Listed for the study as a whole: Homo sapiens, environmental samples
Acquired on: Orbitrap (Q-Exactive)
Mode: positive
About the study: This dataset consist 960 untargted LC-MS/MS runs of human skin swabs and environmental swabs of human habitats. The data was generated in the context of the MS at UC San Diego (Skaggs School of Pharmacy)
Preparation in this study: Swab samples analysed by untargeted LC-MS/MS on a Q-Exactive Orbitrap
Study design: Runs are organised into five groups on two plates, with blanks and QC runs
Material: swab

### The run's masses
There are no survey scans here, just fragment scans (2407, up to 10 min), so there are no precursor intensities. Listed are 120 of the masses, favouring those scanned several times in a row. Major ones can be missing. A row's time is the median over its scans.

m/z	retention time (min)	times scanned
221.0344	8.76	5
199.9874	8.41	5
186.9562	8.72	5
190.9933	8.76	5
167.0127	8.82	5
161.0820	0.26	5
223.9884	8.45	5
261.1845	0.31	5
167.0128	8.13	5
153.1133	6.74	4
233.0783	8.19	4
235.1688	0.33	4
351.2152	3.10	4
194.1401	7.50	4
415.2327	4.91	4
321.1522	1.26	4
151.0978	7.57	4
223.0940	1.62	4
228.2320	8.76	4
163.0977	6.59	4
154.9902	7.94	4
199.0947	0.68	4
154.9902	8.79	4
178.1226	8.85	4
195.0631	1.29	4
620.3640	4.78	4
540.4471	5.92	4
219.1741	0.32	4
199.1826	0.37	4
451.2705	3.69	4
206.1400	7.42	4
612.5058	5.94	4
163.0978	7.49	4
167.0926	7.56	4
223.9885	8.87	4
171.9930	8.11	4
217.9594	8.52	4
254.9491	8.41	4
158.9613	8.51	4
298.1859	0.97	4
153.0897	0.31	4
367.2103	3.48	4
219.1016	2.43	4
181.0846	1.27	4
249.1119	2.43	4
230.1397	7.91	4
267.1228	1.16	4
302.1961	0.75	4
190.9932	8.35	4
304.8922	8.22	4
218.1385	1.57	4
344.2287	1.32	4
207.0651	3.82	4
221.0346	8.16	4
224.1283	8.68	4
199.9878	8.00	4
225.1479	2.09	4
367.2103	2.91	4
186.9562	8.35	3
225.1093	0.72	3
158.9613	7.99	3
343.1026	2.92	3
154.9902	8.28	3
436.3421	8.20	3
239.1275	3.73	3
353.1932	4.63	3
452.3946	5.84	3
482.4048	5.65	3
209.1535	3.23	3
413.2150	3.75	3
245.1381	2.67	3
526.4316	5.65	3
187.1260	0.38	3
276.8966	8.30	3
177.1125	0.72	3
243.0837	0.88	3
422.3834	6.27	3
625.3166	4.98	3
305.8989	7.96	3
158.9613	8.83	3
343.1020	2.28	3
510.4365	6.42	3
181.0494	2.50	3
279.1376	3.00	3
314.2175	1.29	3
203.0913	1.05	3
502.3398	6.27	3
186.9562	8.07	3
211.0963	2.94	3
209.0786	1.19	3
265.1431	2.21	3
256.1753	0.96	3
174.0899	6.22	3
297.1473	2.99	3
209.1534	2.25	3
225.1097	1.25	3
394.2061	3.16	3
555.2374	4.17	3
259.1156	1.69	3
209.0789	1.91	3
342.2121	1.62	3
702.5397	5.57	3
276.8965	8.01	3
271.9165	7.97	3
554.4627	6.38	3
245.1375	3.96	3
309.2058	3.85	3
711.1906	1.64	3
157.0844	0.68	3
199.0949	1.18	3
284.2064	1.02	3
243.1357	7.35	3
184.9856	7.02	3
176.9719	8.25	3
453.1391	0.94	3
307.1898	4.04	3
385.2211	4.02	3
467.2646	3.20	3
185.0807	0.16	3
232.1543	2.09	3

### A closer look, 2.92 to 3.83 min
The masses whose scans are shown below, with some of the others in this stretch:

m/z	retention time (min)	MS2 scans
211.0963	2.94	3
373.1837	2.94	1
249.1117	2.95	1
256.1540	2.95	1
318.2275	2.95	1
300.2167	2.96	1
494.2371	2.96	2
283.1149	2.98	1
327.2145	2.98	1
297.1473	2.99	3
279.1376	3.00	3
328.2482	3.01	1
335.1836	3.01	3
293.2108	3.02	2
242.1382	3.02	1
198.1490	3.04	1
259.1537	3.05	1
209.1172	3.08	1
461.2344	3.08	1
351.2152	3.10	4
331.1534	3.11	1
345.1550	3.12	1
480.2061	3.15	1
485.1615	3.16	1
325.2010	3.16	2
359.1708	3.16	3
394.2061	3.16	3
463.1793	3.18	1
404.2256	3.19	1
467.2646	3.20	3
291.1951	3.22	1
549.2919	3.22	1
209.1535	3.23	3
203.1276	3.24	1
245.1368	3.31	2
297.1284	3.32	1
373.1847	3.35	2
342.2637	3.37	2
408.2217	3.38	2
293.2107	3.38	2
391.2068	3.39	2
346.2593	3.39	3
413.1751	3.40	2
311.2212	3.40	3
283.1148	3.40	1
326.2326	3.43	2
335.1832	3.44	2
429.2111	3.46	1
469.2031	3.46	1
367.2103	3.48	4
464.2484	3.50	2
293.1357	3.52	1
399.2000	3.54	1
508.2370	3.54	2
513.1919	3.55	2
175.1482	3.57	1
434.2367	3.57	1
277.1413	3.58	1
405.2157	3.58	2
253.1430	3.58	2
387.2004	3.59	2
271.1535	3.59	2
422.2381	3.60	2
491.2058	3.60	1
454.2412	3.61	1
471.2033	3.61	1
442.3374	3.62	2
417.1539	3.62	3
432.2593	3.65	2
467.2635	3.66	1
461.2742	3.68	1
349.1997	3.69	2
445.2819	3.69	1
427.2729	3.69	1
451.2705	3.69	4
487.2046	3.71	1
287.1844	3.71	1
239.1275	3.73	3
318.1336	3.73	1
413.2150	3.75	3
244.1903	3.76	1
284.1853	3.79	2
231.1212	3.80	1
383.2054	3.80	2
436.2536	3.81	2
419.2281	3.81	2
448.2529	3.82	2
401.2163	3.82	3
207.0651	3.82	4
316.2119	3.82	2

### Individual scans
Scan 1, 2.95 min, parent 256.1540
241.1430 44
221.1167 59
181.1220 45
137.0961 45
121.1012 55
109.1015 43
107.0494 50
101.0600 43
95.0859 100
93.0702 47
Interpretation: The ion is C13H22NO4+.
Peaks: 93.0702 C7H9+; 95.0859 C7H11+; 101.0600 C5H9O2+; 107.0494 C7H7O+; 109.1015 C8H13+; 121.1012 C9H13+; 137.0961 C9H13O+; 181.1220 C11H17O2+ (C2H5NO2 lost); 221.1167 C13H17O3+ (H2O + NH3 lost)

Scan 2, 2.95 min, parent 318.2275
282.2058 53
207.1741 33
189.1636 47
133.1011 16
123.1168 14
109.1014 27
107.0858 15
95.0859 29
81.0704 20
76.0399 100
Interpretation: Likely formula C16H31NO5 ([M+H]+, ion C16H32NO5+). Likely class: Carboxylic acids and derivatives.
Peaks: 76.0399 C2H6NO2+; 81.0704 C6H9+; 95.0859 C7H11+; 107.0858 C8H11+; 109.1014 C8H13+; 123.1168 C9H15+; 133.1011 C10H13+; 189.1636 C14H21+; 207.1741 C14H23O+; 282.2058 C16H28NO3+ (2 H2O lost)

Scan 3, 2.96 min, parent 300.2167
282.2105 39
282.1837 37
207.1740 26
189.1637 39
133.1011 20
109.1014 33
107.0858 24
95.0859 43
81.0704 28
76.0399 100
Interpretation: Elutes with scan 2, and the two masses fit one molecule, C16H31NO5, as [M+H]+ there and [M+H-H2O]+ here. From this scan alone: Tentatively the lipid FA 14:1;O amide of glycine (C16H29NO4, [M+H]+).
Peaks: 76.0399 C2H6NO2+; 81.0704 C6H9+; 95.0859 C7H11+; 107.0858 C8H11+; 109.1014 C8H13+; 133.1011 C10H13+; 189.1637 C14H21+; 207.1740 C14H23O+ (C2H7NO3 lost); 282.1837 C16H26O4+•

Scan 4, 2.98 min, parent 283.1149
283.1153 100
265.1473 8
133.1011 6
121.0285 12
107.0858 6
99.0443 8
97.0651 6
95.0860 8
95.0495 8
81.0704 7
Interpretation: Tentative composition C12H20NaO6+.
Peaks: 81.0704 C6H9+; 95.0495 C6H7O+; 95.0860 C7H11+; 97.0651 C6H9O+; 99.0443 C5H7O2+; 107.0858 C8H11+; 121.0285 C7H5O2+; 133.1011 C10H13+; 283.1153 C12H20NaO6+ (precursor)

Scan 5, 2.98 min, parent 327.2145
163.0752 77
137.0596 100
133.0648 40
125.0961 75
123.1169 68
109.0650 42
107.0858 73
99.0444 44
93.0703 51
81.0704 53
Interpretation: By mass alone: 123.1169 C9H15+, 109.0650 C7H9O+, 107.0858 C8H11+, 99.0444 C5H7O2+, 93.0703 C7H9+, 81.0704 C6H9+. Formula: undetermined. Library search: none.

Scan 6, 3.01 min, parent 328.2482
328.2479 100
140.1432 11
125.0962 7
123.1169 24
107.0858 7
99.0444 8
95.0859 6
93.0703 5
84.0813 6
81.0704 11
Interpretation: Tentative composition C18H34NO4+.
Peaks: 81.0704 C6H9+; 84.0813 C5H10N+; 93.0703 C7H9+; 95.0859 C7H11+; 99.0444 C5H7O2+; 107.0858 C8H11+; 123.1169 C9H15+; 140.1432 C9H18N+; 328.2479 C18H34NO4+ (precursor)

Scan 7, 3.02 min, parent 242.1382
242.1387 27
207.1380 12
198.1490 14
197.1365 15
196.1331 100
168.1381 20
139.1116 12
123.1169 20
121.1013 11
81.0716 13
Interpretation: Likely formula C12H19NO4 ([M+H]+, ion C12H20NO4+).
Peaks: 121.1013 C9H13+; 123.1169 C9H15+; 139.1116 C9H15O+; 168.1381 C10H18NO+ (C2H2O3 lost); 196.1331 C11H18NO2+ (CH2O2 lost); 198.1490 C11H20NO2+ (CO2 lost); 242.1387 C12H20NO4+ (precursor)
Candidates for C12H19NO4 [M+H]+, with the chance of each: CCC(C)(C)C(=O)C(=O)N1CCCC1C(=O)O 0.07; CCCCCCC(=O)N1C(=O)CCC1C(=O)O (in silico) 0.04; something else 0.89

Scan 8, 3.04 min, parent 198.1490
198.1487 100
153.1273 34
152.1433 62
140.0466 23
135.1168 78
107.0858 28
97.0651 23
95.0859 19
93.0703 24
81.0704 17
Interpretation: The ion is C11H20NO2+.
Peaks: 81.0704 C6H9+; 93.0703 C7H9+; 95.0859 C7H11+; 97.0651 C6H9O+; 107.0858 C8H11+ (C3H9NO2 lost); 135.1168 C10H15+ (CH5NO2 lost); 152.1433 C10H18N+ (CH2O2 lost); 153.1273 C10H17O+ (CH3NO lost); 198.1487 C11H20NO2+ (precursor)

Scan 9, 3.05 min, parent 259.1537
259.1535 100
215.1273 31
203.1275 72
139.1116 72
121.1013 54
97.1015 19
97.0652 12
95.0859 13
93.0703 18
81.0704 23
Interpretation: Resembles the [M+H]+ spectrum of 10-Methoxy-10-oxodecanoic acid (COC(=O)CCCCCCCCC(=O)O, m/z 217.1434); the precursor differs by +C2H2O. Formula C13H22O5, [M+H]+. The link is tentative.
Peaks: 81.0704 C6H9+; 93.0703 C7H9+; 95.0859 C7H11+; 97.0652 C6H9O+; 97.1015 C7H13+; 121.1013 C9H13+; 139.1116 C9H15O+; 203.1275 C10H19O4+ (C3H4O lost); 259.1535 C13H23O5+ (precursor)

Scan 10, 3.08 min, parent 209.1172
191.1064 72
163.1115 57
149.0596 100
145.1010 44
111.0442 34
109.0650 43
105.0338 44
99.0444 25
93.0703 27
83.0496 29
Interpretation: The ion is C12H17O3+.
Peaks: 83.0496 C5H7O+; 93.0703 C7H9+; 99.0444 C5H7O2+; 105.0338 C7H5O+; 109.0650 C7H9O+; 111.0442 C6H7O2+ (C6H10O lost); 145.1010 C11H13+ (CH2O2 + H2O lost); 149.0596 C9H9O2+ (C3H8O lost); 163.1115 C11H15O+ (CH2O2 lost); 191.1064 C12H15O2+ (H2O lost)

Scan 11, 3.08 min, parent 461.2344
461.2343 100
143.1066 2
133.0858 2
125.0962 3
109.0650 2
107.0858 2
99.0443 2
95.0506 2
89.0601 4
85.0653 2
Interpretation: Likely formula C20H38O10 ([M+Na]+, ion C20H38NaO10+). Another ion of the same compound would help confirm this.
Peaks: 85.0653 C5H9O+; 89.0601 C4H9O2+; 99.0443 C5H7O2+; 107.0858 C8H11+; 109.0650 C7H9O+; 133.0858 C6H13O3+; 143.1066 C8H15O2+; 461.2343 C20H38NaO10+ (precursor)

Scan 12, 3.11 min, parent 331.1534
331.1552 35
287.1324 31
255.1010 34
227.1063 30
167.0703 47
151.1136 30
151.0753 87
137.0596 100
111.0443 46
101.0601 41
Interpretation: Likely formula C19H22O5 ([M+H]+, ion C19H23O5+).
Peaks: 101.0601 C5H9O2+; 111.0443 C6H7O2+; 137.0596 C8H9O2+; 151.0753 C9H11O2+; 167.0703 C9H11O3+; 227.1063 C15H15O2+; 255.1010 C16H15O3+ (C3H8O2 lost); 331.1552 C19H23O5+ (precursor)

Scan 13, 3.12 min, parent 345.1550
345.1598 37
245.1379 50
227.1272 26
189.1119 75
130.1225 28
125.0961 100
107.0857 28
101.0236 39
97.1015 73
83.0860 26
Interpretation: Tentative composition C16H25O8+. This scan alone may not settle the call.
Peaks: 83.0860 C6H11+; 97.1015 C7H13+; 101.0236 C4H5O3+; 107.0857 C8H11+; 189.1119 C9H17O4+; 227.1272 C12H19O4+; 245.1379 C12H21O5+

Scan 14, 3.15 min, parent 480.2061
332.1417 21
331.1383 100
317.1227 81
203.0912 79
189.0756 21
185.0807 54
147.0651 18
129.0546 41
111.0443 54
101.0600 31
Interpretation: Likely formula C20H30O12 ([M+NH4]+, ion C20H34NO12+). Likely class: Glycerolipids.
Peaks: 101.0600 C5H9O2+; 111.0443 C6H7O2+; 129.0546 C6H9O3+; 147.0651 C6H11O4+; 185.0807 C9H13O4+; 189.0756 C8H13O5+; 203.0912 C9H15O5+; 317.1227 C14H21O8+; 331.1383 C15H23O8+

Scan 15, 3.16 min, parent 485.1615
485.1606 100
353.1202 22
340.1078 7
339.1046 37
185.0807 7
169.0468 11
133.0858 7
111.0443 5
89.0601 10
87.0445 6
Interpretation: Comes out with scan 14, and together they fit one molecule, C20H30O12, as [M+NH4]+ there and [M+Na]+ here. So this ion is probably C20H30NaO12+.
Peaks: 87.0445 C4H7O2+; 89.0601 C4H9O2+; 111.0443 C6H7O2+; 133.0858 C6H13O3+; 169.0468 C6H10NaO4+; 185.0807 C9H13O4+; 339.1046 C14H20NaO8+; 353.1202 C15H22NaO8+; 485.1606 C20H30NaO12+ (precursor)

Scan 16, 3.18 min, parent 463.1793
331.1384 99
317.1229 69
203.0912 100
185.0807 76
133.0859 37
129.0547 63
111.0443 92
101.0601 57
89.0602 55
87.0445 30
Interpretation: Appears at about the same time as scan 14, and together they fit one molecule, C20H30O12, as [M+NH4]+ there and [M+H]+ here. That would make the ion C20H31O12+.
Peaks: 87.0445 C4H7O2+; 89.0602 C4H9O2+; 101.0601 C5H9O2+; 111.0443 C6H7O2+; 129.0547 C6H9O3+; 133.0859 C6H13O3+; 185.0807 C9H13O4+; 203.0912 C9H15O5+; 317.1229 C14H21O8+; 331.1384 C15H23O8+

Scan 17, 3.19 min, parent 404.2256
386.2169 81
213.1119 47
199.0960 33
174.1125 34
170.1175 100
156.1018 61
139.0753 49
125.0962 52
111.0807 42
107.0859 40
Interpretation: Likely formula C19H33NO8 ([M+H]+, ion C19H34NO8+).
Peaks: 107.0859 C8H11+; 111.0807 C7H11O+; 139.0753 C8H11O2+; 156.1018 C8H14NO2+; 170.1175 C9H16NO2+; 174.1125 C8H16NO3+; 199.0960 C10H15O4+; 213.1119 C11H17O4+; 386.2169 C19H32NO7+ (H2O lost)

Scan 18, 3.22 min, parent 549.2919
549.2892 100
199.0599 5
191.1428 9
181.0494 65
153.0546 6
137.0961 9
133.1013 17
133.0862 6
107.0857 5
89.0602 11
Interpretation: By mass alone: 153.0546 C8H9O3+, 137.0961 C9H13O+, 133.1013 C10H13+, 133.0862 C6H13O3+, 107.0857 C8H11+, 89.0602 C4H9O2+. Commonly read as 89.0602 (polyethylene glycol unit), though other structures fit. Ranked ion formulas (unconfirmed): C25H46N2O9P+, score 0.15. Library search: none.

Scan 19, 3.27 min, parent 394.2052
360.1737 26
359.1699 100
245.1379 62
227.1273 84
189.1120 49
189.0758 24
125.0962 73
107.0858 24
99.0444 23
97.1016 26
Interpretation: Tentative composition C17H32NO9+.
Peaks: 97.1016 C7H13+; 99.0444 C5H7O2+; 107.0858 C8H11+; 189.0758 C8H13O5+; 189.1120 C9H17O4+; 227.1273 C12H19O4+; 245.1379 C12H21O5+; 359.1699 C17H27O8+ (H2O + NH3 lost)

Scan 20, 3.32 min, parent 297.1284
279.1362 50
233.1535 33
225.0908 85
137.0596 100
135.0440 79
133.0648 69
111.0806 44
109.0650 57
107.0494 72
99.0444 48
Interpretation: By mass alone: 111.0806 C7H11O+, 109.0650 C7H9O+, 107.0494 C7H7O+, 99.0444 C5H7O2+. Ranked ion formulas (unconfirmed): C19H18FO2+, score 0.48. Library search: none.

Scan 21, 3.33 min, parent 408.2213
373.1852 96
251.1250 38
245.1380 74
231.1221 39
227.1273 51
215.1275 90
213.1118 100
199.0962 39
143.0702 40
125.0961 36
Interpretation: Tentative composition C18H34NO9+.
Peaks: 143.0702 C7H11O3+; 199.0962 C10H15O4+; 213.1118 C11H17O4+; 215.1275 C11H19O4+; 227.1273 C12H19O4+; 231.1221 C11H19O5+; 245.1380 C12H21O5+; 373.1852 C18H29O8+ (H2O + NH3 lost)

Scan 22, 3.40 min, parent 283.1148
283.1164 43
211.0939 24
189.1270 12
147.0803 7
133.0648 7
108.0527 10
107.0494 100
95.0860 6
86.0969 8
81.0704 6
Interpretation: Tentative composition C12H20NaO6+. Another ion of the same compound would help confirm this.
Peaks: 81.0704 C6H9+; 95.0860 C7H11+; 107.0494 C7H7O+; 133.0648 C9H9O+; 147.0803 C10H11O+; 211.0939 C9H16NaO4+ (C3H4O2 lost); 283.1164 C12H20NaO6+ (precursor)

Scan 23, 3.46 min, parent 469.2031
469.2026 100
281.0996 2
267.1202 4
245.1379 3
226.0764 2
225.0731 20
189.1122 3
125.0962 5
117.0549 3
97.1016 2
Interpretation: Tentative composition C21H34NaO10+.
Peaks: 97.1016 C7H13+; 117.0549 C5H9O3+; 189.1122 C9H17O4+; 225.0731 C9H14NaO5+; 245.1379 C12H21O5+; 267.1202 C12H20NaO5+; 281.0996 C12H18NaO6+; 469.2026 C21H34NaO10+ (precursor)

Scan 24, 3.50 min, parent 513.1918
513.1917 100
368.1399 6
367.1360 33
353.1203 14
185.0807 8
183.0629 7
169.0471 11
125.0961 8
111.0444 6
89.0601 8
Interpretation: Likely formula C22H34O12 ([M+Na]+, ion C22H34NaO12+).
Peaks: 89.0601 C4H9O2+; 111.0444 C6H7O2+; 169.0471 C6H10NaO4+; 183.0629 C7H12NaO4+; 185.0807 C9H13O4+; 353.1203 C15H22NaO8+; 367.1360 C16H24NaO8+; 513.1917 C22H34NaO12+ (precursor)

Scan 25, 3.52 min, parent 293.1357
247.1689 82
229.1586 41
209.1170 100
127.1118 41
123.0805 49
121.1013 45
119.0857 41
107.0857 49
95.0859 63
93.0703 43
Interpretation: By mass alone: 127.1118 C8H15O+, 121.1013 C9H13+, 119.0857 C9H11+, 107.0857 C8H11+, 95.0859 C7H11+, 93.0703 C7H9+. Formula: undetermined. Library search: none.

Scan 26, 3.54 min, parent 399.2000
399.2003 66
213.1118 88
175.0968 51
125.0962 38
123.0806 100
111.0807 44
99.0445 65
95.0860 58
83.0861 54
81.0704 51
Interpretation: By mass alone: 111.0807 C7H11O+, 99.0445 C5H7O2+, 95.0860 C7H11+, 83.0861 C6H11+, 81.0704 C6H9+. Ranked ion formulas (unconfirmed): C20H31O8+, score 0.36. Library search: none.

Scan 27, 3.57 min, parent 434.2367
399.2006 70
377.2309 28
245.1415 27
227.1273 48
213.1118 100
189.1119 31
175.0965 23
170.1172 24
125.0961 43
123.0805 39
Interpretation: Tentative composition C20H36NO9+.
Peaks: 170.1172 C9H16NO2+; 175.0965 C8H15O4+; 189.1119 C9H17O4+; 213.1118 C11H17O4+; 227.1273 C12H19O4+; 399.2006 C20H31O8+ (H2O + NH3 lost)

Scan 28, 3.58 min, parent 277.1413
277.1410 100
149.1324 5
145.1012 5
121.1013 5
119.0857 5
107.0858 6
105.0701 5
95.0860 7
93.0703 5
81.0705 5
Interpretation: Likely formula C14H22O4 ([M+Na]+, ion C14H22NaO4+).
Peaks: 81.0705 C6H9+; 93.0703 C7H9+; 95.0860 C7H11+; 105.0701 C8H9+; 107.0858 C8H11+; 119.0857 C9H11+; 121.1013 C9H13+; 145.1012 C11H13+; 149.1324 C11H17+; 277.1410 C14H22NaO4+ (precursor)

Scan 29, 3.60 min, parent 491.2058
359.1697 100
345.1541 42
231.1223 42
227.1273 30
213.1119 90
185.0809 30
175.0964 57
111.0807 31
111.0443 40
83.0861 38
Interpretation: By mass alone: 111.0807 C7H11O+, 111.0443 C6H7O2+, 83.0861 C6H11+. Formula: undetermined. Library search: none.

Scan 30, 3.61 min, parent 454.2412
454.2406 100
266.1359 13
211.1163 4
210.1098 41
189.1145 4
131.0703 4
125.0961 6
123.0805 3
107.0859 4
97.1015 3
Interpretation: By mass alone: 131.0703 C6H11O3+, 107.0859 C8H11+, 97.1015 C7H13+. Formula: undetermined. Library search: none.

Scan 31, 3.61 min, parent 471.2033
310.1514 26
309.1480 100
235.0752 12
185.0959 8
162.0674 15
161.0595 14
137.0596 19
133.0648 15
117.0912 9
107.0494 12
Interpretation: Tentative composition C26H31O8+.
Peaks: 107.0494 C7H7O+; 117.0912 C6H13O2+; 133.0648 C9H9O+; 137.0596 C8H9O2+; 161.0595 C10H9O2+; 162.0674 C10H10O2+•; 185.0959 C13H13O+; 235.0752 C16H11O2+; 309.1480 C20H21O3+

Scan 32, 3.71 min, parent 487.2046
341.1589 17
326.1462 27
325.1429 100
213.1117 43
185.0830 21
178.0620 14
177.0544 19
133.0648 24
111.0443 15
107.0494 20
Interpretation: By mass alone: 111.0443 C6H7O2+, 107.0494 C7H7O+. Ranked ion formulas (unconfirmed): C23H32N2NaO8+, score 0.19. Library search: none.

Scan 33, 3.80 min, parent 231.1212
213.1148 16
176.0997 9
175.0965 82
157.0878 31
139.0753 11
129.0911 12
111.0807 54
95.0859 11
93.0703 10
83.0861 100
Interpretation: By mass alone: 129.0911 C7H13O2+, 111.0807 C7H11O+, 95.0859 C7H11+, 93.0703 C7H9+. Formula: undetermined. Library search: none.

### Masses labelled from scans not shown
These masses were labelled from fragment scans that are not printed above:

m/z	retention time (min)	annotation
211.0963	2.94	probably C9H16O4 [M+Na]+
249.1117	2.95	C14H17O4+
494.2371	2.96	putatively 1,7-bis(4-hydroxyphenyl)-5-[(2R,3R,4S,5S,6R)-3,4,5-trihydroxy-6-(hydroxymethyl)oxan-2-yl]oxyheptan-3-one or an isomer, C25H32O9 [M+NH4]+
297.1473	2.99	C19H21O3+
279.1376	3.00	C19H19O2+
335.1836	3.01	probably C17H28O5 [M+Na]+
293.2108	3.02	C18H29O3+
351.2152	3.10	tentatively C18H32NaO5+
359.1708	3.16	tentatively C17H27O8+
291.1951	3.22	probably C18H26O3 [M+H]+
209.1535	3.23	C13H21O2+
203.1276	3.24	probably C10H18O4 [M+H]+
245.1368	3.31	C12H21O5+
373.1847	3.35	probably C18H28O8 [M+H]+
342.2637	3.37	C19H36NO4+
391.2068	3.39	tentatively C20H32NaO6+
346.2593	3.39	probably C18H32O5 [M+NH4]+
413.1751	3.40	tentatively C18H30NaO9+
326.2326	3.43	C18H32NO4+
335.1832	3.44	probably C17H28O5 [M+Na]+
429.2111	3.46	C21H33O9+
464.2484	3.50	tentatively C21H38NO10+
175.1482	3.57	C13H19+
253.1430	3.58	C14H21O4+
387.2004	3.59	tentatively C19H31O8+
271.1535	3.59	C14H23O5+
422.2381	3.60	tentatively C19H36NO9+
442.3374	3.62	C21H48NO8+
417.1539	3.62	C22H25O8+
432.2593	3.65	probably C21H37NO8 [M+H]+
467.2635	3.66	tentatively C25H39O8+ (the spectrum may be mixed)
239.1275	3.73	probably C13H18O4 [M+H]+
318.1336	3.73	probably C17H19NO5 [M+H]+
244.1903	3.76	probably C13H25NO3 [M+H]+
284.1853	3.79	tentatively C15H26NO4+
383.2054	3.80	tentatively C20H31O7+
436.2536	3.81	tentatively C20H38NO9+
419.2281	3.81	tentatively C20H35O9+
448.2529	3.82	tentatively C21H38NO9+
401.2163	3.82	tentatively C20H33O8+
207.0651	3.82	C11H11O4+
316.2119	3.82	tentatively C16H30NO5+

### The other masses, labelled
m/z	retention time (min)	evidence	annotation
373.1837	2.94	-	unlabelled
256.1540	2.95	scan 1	C13H22NO4+
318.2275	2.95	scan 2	probably C16H31NO5 [M+H]+
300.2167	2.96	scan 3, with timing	tentatively FA 14:1;O amide of glycine, C16H29NO4 [M+H]+, though it may just be [M+H-H2O]+ of the molecule that gives 318.2275 (C16H31NO5)
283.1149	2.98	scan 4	tentatively C12H20NaO6+
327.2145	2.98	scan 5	unlabelled
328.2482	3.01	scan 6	tentatively C18H34NO4+
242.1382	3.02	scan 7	probably C12H19NO4 [M+H]+
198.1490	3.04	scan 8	C11H20NO2+
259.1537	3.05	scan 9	probably C13H22O5 [M+H]+
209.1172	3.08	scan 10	C12H17O3+
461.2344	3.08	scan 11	probably C20H38O10 [M+Na]+
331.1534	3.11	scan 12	probably C19H22O5 [M+H]+
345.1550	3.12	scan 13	tentatively C16H25O8+
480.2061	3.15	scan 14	probably C20H30O12 [M+NH4]+
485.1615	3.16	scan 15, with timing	probably [M+Na]+ of the molecule that gives 480.2061 (C20H30O12)
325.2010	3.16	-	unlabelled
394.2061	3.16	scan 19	tentatively C17H32NO9+
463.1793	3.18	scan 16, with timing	probably [M+H]+ of the molecule that gives 480.2061 (C20H30O12)
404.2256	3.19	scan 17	probably C19H33NO8 [M+H]+
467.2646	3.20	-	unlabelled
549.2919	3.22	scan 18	unlabelled
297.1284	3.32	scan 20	unlabelled
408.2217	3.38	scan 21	tentatively C18H34NO9+
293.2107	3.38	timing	probably [M+H-2H2O]+ of the molecule that gives 346.2593 (C18H32O5)
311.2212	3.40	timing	probably [M+H-H2O]+ of the molecule that gives 346.2593 (C18H32O5)
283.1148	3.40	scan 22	tentatively C12H20NaO6+
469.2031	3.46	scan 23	tentatively C21H34NaO10+
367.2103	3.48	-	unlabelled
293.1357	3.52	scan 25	unlabelled
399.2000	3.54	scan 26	unlabelled
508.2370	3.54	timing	probably [M+NH4]+ of the molecule that gives 513.1919 (C22H34O12)
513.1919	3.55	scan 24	probably C22H34O12 [M+Na]+
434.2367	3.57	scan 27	tentatively C20H36NO9+
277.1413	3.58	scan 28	probably C14H22O4 [M+Na]+
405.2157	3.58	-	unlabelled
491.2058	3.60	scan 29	unlabelled
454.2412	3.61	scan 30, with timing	probably [M+Na]+ of the molecule that gives 432.2593 (C21H37NO8)
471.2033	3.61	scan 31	tentatively C26H31O8+
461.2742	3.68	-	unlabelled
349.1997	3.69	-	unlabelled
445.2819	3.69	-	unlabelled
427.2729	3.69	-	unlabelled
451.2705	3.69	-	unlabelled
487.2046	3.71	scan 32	unlabelled
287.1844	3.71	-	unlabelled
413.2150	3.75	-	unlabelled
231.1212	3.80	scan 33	unlabelled

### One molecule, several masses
- At 3.15 min, 3 masses probably come from one molecule, C20H30O12: 480.2061 [M+NH4]+, 463.1793 [M+H]+ and 485.1615 [M+Na]+.
- At 3.39 min, 3 masses probably come from one molecule, C18H32O5: 346.2593 [M+NH4]+, 311.2212 [M+H-H2O]+ and 293.2107 [M+H-2H2O]+.
- At 3.55 min, 2 masses probably come from one molecule, C22H34O12: 513.1919 [M+Na]+ and 508.2370 [M+NH4]+.
- At 3.65 min, 2 masses probably come from one molecule, C21H37NO8: 432.2593 [M+H]+ and 454.2412 [M+Na]+.